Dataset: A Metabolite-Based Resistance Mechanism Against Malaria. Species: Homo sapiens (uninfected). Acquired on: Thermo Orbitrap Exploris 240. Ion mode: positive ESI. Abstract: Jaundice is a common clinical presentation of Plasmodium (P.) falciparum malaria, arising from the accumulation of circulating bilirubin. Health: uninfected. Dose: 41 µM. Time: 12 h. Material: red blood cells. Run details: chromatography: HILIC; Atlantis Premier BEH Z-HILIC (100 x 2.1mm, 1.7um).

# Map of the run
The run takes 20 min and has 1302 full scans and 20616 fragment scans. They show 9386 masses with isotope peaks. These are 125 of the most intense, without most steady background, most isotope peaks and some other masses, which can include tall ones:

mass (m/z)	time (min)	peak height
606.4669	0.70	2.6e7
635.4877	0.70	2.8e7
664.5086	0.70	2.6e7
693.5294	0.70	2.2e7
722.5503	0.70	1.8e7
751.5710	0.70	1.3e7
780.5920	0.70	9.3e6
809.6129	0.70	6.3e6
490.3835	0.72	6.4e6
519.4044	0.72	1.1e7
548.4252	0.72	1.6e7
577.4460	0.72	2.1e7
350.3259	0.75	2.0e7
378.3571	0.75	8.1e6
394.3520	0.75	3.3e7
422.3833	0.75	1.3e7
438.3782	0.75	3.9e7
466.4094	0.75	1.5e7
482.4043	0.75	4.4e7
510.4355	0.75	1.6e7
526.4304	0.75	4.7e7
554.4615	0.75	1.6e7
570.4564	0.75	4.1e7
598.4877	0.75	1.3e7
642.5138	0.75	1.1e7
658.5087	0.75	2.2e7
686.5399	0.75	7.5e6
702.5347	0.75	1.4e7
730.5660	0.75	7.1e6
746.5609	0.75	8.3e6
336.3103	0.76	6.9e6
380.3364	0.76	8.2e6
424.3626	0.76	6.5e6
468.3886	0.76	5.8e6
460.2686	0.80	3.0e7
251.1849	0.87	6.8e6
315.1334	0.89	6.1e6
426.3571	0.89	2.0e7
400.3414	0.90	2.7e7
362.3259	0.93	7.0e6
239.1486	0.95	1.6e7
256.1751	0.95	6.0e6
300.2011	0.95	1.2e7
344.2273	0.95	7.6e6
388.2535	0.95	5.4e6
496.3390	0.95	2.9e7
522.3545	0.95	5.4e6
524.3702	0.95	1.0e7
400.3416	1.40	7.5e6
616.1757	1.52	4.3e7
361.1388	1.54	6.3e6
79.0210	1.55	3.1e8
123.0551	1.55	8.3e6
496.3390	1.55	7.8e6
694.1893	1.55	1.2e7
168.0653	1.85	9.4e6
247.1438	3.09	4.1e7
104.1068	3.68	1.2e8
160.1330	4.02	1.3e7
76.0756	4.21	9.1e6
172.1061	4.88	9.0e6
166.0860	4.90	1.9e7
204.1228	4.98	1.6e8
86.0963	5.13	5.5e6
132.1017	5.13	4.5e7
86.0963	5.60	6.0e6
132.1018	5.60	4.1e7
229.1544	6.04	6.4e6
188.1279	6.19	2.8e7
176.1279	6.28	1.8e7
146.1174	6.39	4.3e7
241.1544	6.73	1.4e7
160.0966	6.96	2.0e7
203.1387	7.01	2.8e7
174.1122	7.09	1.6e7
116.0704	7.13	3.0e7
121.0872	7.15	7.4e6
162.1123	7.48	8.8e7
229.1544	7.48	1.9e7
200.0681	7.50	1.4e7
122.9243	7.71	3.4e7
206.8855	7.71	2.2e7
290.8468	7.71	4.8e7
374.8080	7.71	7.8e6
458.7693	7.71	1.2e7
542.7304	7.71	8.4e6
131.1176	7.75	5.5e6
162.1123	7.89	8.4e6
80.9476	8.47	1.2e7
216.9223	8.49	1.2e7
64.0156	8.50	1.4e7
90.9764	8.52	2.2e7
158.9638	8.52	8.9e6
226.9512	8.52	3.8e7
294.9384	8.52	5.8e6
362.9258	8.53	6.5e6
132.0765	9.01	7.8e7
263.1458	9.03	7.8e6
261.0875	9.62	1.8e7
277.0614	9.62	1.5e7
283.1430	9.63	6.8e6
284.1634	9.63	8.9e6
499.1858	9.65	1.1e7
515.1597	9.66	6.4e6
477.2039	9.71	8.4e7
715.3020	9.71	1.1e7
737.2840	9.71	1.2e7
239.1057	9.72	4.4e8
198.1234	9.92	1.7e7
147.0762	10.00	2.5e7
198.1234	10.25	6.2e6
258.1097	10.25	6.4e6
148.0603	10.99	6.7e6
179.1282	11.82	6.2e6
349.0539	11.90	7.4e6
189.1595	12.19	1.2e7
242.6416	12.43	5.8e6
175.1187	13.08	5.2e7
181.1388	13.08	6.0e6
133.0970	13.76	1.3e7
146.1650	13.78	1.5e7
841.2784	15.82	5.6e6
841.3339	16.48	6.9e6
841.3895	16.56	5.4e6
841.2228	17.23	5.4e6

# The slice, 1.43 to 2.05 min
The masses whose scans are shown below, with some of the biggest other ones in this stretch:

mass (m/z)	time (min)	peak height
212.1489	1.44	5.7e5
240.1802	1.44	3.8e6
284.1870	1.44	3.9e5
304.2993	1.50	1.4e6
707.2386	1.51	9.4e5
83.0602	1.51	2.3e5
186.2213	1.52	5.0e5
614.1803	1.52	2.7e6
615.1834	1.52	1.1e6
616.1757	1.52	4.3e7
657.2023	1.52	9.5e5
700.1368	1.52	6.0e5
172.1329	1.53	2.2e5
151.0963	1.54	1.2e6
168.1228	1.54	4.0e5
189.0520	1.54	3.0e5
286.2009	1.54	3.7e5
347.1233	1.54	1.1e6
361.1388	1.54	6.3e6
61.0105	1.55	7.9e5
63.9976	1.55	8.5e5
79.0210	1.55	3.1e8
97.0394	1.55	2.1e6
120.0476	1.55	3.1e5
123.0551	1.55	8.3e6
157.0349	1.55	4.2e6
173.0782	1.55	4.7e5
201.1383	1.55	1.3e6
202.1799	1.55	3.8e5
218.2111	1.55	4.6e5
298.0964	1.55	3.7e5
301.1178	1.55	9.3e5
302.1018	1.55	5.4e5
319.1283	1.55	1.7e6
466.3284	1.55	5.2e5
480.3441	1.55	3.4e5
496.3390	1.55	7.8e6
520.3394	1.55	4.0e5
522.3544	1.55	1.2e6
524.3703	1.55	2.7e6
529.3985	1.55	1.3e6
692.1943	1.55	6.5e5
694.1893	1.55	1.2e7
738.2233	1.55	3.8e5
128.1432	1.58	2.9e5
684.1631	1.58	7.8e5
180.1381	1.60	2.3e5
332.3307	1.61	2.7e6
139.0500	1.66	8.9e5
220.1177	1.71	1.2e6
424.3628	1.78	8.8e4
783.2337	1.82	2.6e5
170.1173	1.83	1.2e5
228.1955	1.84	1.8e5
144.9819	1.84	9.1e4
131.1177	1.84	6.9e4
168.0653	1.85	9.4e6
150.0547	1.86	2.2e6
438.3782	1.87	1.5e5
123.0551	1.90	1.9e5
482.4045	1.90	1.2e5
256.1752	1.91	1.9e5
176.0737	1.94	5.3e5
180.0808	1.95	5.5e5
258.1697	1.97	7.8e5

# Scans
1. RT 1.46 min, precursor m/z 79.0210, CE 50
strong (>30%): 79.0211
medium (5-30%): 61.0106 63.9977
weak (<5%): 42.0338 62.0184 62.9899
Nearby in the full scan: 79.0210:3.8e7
Likely Dimethyl sulfoxide, C[S+](C)[O-] (C2H6OS, [M+H]+).
Fragment ions: 61.0106 = C2H5S+ (loss of H2O); 79.0211 = precursor
Candidates for C2H6OS [M+H]+, with the chance of each: Dimethyl sulfoxide, C[S+](C)[O-] (0.89); none of these (0.11)

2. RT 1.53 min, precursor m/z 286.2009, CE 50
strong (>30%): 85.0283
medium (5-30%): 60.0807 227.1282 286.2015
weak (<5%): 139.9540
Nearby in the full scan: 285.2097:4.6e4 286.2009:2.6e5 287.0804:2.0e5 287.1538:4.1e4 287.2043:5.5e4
Ion formula C15H28NO4+; adduct and structure open. Class: Fatty Acyls.
Fragment ions: 60.0807 = C3H10N+; 85.0283 = C4H5O2+; 227.1282 = C12H19O4+ (loss of C3H9N); 286.2015 = precursor

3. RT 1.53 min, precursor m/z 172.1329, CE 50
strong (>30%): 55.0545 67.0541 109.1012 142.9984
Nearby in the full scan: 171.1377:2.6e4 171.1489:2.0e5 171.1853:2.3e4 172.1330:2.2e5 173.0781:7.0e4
Ion formula C9H18NO2+; adduct and structure open.
Fragment ions: 55.0545 = C4H7+ (loss of C5H11NO2); 67.0541 = C5H7+ (loss of C4H11NO2); 109.1012 = C8H13+ (loss of CH5NO2)

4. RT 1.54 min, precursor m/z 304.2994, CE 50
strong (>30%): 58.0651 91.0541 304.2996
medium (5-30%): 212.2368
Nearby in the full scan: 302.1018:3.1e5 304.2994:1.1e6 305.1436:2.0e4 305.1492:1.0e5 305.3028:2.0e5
[M]+ of C21H38N: Benzododecinium, CCCCCCCCCCCC[N+](C)(C)Cc1ccccc1, or an isomer much like it. Class: Benzene and substituted derivatives.
Fragment ions: 58.0651 = C3H8N+; 91.0541 = C7H7+; 212.2368 = C14H30N+ (loss of C7H8); 304.2996 = precursor

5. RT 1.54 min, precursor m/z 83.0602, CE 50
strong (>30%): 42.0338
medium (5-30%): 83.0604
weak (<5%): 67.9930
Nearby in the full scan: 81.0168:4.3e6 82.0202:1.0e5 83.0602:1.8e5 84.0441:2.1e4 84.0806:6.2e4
Ion formula C4H7N2+; adduct and structure open.
Fragment ions: 42.0338 = C2H4N+ (loss of C2H3N); 83.0604 = precursor

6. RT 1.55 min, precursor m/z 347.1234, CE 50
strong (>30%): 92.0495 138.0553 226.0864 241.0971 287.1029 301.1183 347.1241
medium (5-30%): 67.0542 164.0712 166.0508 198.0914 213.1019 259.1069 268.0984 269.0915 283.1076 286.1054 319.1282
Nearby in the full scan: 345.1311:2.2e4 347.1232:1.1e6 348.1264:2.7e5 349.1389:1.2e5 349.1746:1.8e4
C17H19N2O6+; most likely C17H18N2O6 as [M+H]+. No structure assigned.
Fragment ions: 67.0542 = C5H7+; 92.0495 = C6H6N+; 138.0553 = C7H8NO2+; 164.0712 = C9H10NO2+ (loss of C8H9NO4); 166.0508 = C8H8NO3+ (loss of C9H11NO3); 198.0914 = C13H12NO+ (loss of C4H7NO5); 213.1019 = C13H13N2O+ (loss of C4H6O5); 226.0864 = C14H12NO2+ (loss of C3H7NO4); 241.0971 = C14H13N2O2+ (loss of C3H6O4); 259.1069 = C14H15N2O3+ (loss of C3H4O3); 269.0915 = C15H13N2O3+ (loss of C2H6O3); 283.1076 = C16H15N2O3+ (loss of CH2O2 + H2O); 287.1029 = C15H15N2O4+ (loss of C2H4O2); 301.1183 = C16H17N2O4+ (loss of CH2O2); 319.1282 = C16H19N2O5+ (loss of CO); 347.1241 = precursor

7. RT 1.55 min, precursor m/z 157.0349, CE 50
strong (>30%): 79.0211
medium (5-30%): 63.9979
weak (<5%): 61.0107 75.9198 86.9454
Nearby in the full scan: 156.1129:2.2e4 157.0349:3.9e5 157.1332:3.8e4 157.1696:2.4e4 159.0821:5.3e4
Appears at about the same time as scan 1, and together they fit one molecule, C2H6OS, as [M+H]+ there and [2M+H]+ here. The ion is then C4H13O2S2+.
Fragment ions: 61.0107 = C2H5S+; 79.0211 = C2H7OS+ (loss of C2H6OS)

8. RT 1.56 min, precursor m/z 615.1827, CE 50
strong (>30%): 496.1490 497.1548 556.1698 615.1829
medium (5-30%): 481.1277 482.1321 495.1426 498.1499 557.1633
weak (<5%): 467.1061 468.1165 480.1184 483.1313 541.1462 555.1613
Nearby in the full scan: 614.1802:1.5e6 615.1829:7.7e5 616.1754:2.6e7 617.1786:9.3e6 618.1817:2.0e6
No formula scored well. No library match.

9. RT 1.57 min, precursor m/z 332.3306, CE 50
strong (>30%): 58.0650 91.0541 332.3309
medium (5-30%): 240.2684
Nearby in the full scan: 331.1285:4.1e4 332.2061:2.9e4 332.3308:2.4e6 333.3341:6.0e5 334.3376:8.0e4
[M]+ of C23H42N: Benzyl-dimethyl-tetradecylammonium, CCCCCCCCCCCCCC[N+](C)(C)Cc1ccccc1, or an isomer much like it. Class: Benzene and substituted derivatives.
Fragment ions: 58.0650 = C3H8N+; 91.0541 = C7H7+; 240.2684 = C16H34N+ (loss of C7H8); 332.3309 = precursor

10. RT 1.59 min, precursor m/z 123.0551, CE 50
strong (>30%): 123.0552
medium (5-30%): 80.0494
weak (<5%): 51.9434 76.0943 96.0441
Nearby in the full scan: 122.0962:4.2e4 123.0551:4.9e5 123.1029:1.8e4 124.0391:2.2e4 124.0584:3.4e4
C6H7N2O+; most likely C6H6N2O as [M+H]+. No structure assigned.
Fragment ions: 80.0494 = C5H6N+ (loss of HNCO); 96.0441 = C5H6NO+ (loss of HCN); 123.0552 = precursor
Candidates for C6H6N2O [M+H]+, with the chance of each: Nicotinamide, NC(=O)c1cccnc1 (0.49); Isonicotinamide, NC(=O)c1ccncc1 (0.35); none of these (0.16)

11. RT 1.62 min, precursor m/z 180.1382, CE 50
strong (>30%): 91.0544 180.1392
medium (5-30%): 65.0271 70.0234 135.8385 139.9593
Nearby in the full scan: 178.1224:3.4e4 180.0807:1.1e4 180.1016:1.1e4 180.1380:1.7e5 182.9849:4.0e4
Ion formula C11H18NO+; adduct and structure open. Class: Benzene and substituted derivatives.
Fragment ions: 91.0544 = C7H7+ (loss of C4H11NO); 180.1392 = precursor

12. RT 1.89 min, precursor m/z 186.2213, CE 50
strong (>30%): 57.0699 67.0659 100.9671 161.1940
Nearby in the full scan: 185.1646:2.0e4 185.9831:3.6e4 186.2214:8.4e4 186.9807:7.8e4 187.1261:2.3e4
Ion formula C12H28N+; adduct and structure open. Much of the strong signal is not assigned to this ion. The spectrum may be mixed.

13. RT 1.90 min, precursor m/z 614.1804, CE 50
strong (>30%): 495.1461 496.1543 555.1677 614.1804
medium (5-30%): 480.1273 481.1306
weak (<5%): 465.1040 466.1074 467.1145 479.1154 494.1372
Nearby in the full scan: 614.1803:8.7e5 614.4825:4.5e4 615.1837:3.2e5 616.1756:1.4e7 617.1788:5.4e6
Best ion formula, uncertain: C22H32N9O8S2+. This ion alone may not settle the call.
Fragment ions: 466.1074 = C16H20N9O4S2+ (loss of C6H12O4); 496.1543 = C18H26N9O4S2+ (loss of C4H6O4); 614.1804 = precursor

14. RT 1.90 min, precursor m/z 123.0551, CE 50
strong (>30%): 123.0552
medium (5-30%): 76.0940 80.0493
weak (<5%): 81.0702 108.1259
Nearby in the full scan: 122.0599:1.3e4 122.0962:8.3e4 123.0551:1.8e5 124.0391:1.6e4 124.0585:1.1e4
C6H7N2O+; most likely C6H6N2O as [M+H]+. No structure assigned.
Fragment ions: 80.0493 = C5H6N+ (loss of HNCO); 123.0552 = precursor
Candidates for C6H6N2O [M+H]+, with the chance of each: Isonicotinamide, NC(=O)c1ccncc1 (0.37); Nicotinamide, NC(=O)c1cccnc1 (0.18); none of these (0.45)

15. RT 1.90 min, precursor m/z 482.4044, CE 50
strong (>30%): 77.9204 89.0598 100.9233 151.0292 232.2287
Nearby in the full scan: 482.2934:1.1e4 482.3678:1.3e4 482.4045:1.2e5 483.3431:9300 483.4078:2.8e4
Ion formula C25H56NO7+; adduct and structure open. This scan alone may not settle the call.

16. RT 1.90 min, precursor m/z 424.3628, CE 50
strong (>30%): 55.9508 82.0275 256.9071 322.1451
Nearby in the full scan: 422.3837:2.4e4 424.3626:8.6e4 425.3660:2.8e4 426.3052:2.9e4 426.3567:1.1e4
Best ion formula, uncertain: C22H50NO6+. This scan alone may not settle the call. Much of the strong signal is not assigned to this ion.

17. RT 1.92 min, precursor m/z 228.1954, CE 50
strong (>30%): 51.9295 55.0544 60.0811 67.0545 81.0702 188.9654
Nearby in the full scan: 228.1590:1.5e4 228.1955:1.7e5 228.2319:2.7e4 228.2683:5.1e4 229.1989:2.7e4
C13H26NO2+; most likely C13H25NO2 as [M+H]+. No structure assigned.
Fragment ions: 55.0544 = C4H7+ (loss of C9H19NO2); 60.0811 = C3H10N+ (loss of C10H16O2); 67.0545 = C5H7+ (loss of C8H19NO2); 81.0702 = C6H9+ (loss of C7H17NO2)
Candidates for C13H22O2 [M+NH4]+, with the chance of each: 1,5-Dimethyl-1-vinylhex-4-enyl propionate, C=CC(C)(CCC=C(C)C)OC(=O)CC (0.10); none of these (0.90)

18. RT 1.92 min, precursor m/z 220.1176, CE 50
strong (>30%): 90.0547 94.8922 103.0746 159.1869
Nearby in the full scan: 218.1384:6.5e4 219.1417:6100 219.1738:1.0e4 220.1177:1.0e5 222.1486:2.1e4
Tentatively pantothenic acid, CC(C)(CO)C(O)C(=O)NCCC(=O)O (C9H17NO5, [M+H]+).
Fragment ions: 90.0547 = C3H8NO2+ (loss of C6H10O3); 103.0746 = C5H11O2+ (loss of C4H7NO3)
Candidates for C9H17NO5 [M+H]+, with the chance of each: pantothenic acid, CC(C)(CO)C(O)C(=O)NCCC(=O)O (0.51); none of these (0.49)

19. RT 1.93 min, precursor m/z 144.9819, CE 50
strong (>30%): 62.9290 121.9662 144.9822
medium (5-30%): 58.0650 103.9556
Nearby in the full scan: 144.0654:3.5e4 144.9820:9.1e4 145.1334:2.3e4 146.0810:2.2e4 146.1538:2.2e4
Reads as inorganic or metal-containing ion.

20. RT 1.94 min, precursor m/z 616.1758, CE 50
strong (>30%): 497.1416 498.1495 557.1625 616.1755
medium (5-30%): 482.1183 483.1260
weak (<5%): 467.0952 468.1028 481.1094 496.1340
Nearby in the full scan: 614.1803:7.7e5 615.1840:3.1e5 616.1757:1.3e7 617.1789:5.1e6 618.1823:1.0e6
Tentative formulas, best first: C24H36NNaO14P+, score 0.31. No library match.

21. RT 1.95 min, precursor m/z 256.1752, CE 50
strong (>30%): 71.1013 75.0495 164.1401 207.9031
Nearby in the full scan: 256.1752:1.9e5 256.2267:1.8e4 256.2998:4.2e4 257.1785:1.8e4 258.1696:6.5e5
Best ion formula, uncertain: C10H26NO6+. This ion alone may not settle the call.

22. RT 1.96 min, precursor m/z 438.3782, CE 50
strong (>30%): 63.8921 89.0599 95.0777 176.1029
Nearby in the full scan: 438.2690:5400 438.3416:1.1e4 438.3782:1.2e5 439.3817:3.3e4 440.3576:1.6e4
Best ion formula, uncertain: C23H52NO6+. This scan alone may not settle the call.

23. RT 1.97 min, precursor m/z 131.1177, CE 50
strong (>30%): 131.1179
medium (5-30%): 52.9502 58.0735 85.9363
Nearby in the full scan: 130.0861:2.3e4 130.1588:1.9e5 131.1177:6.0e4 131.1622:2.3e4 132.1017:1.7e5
Best ion formula, uncertain: C6H15N2O+.

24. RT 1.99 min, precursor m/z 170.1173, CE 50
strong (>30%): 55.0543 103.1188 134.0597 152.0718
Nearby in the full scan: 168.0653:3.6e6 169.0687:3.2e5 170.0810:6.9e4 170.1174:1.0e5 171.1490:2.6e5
Ion formula C9H16NO2+; adduct and structure open. Much of the strong signal is not assigned to this ion. The spectrum may be mixed.

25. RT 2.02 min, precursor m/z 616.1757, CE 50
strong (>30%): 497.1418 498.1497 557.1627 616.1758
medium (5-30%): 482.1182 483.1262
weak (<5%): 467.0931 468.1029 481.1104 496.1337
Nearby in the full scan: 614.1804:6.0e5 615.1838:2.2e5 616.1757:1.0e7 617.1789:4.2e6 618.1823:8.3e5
Tentative formulas, best first: C28H30N3O13+, score 0.08. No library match.

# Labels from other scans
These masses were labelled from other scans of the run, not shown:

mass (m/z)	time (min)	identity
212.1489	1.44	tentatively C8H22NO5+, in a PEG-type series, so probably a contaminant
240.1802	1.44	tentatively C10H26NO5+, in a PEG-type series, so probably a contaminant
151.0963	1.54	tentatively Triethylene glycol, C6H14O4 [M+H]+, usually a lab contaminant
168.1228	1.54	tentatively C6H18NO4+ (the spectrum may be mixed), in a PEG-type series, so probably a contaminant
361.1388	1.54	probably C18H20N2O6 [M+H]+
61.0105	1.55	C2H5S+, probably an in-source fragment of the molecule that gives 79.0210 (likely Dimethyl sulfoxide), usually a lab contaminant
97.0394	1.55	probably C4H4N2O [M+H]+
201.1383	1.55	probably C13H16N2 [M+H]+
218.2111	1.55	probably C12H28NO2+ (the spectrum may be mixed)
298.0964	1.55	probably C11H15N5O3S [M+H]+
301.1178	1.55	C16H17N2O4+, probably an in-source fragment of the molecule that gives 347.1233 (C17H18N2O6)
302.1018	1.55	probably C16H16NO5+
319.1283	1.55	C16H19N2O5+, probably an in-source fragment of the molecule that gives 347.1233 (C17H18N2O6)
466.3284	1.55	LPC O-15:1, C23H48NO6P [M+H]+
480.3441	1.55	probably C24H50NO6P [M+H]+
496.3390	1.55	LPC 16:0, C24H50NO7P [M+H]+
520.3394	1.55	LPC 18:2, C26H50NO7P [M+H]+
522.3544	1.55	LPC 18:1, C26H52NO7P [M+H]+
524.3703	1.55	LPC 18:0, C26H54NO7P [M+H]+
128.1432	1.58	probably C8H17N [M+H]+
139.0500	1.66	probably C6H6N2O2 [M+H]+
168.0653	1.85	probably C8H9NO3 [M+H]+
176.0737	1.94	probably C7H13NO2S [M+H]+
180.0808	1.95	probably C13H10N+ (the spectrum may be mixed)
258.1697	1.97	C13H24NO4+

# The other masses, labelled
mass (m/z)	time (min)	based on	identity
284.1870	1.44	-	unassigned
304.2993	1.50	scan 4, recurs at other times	Benzododecinium or an isomer, C21H38N [M]+, usually a lab contaminant (perhaps background, or a peak's tail)
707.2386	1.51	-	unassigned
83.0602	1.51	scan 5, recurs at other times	C4H7N2+ (perhaps background, or a peak's tail)
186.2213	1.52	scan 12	probably C12H28N+ (the spectrum may be mixed)
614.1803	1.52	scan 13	tentatively C22H32N9O8S2+
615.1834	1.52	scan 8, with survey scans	probably an isotope peak of 614.1803
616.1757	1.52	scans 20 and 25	unassigned
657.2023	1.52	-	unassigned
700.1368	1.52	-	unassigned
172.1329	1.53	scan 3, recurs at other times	C9H18NO2+ (perhaps background, or a peak's tail)
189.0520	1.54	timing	probably [M+K]+ of the molecule that gives 151.0963 (tentatively Triethylene glycol), usually a lab contaminant
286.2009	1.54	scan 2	C15H28NO4+
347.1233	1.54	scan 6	probably C17H18N2O6 [M+H]+
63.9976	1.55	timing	probably an in-source fragment of the molecule that gives 79.0210 (likely Dimethyl sulfoxide), usually a lab contaminant
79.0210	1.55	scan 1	likely Dimethyl sulfoxide, C2H6OS [M+H]+, usually a lab contaminant
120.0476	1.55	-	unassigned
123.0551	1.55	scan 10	probably C6H6N2O [M+H]+
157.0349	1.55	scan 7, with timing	probably [2M+H]+ of the molecule that gives 79.0210 (likely Dimethyl sulfoxide), usually a lab contaminant
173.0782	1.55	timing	probably [M+Na]+ of the molecule that gives 151.0963 (tentatively Triethylene glycol), usually a lab contaminant
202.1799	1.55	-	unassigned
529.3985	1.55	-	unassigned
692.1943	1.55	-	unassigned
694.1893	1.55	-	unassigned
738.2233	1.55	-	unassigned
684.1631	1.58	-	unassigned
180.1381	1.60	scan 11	C11H18NO+
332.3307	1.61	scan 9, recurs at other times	Benzyl-dimethyl-tetradecylammonium or an isomer, C23H42N [M]+, usually a lab contaminant (perhaps background, or a peak's tail)
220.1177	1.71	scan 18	tentatively pantothenic acid, C9H17NO5 [M+H]+
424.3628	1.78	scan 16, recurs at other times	tentatively C22H50NO6+ (the spectrum may be mixed) (perhaps background, or a peak's tail)
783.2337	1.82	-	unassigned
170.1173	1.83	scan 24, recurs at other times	probably C9H16NO2+ (the spectrum may be mixed) (perhaps background, or a peak's tail)
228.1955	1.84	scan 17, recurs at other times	probably C13H25NO2 [M+H]+ (perhaps background, or a peak's tail)
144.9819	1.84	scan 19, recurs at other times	probably an inorganic or metal-containing ion (perhaps background, or a peak's tail)
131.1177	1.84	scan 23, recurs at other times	tentatively C6H15N2O+ (perhaps background, or a peak's tail)
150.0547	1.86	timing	probably [M+H-H2O]+ of the molecule that gives 168.0653 (C8H9NO3)
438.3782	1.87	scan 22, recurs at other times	tentatively C23H52NO6+ (perhaps background, or a peak's tail)
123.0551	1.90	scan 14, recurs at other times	probably C6H6N2O [M+H]+ (perhaps background, or a peak's tail)
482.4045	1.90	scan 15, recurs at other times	probably C25H56NO7+ (perhaps background, or a peak's tail)
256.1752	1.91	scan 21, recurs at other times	tentatively C10H26NO6+ (perhaps background, or a peak's tail)

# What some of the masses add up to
- At 1.54 min, 3 masses probably come from one molecule, tentatively Triethylene glycol (C6H14O4), usually a lab contaminant: 151.0963 [M+H]+, 173.0782 [M+Na]+ and 189.0520 [M+K]+.
- At 1.54 min, 3 masses probably come from one molecule, C17H18N2O6: 347.1233 [M+H]+, 301.1178 fragment and 319.1283 fragment.
- At 1.55 min, 4 masses probably come from one molecule, likely Dimethyl sulfoxide (C2H6OS), usually a lab contaminant: 79.0210 [M+H]+, 157.0349 [2M+H]+, 61.0105 fragment and 63.9976 fragment.
- At 1.85 min, 2 masses probably come from one molecule, C8H9NO3: 168.0653 [M+H]+ and 150.0547 [M+H-H2O]+.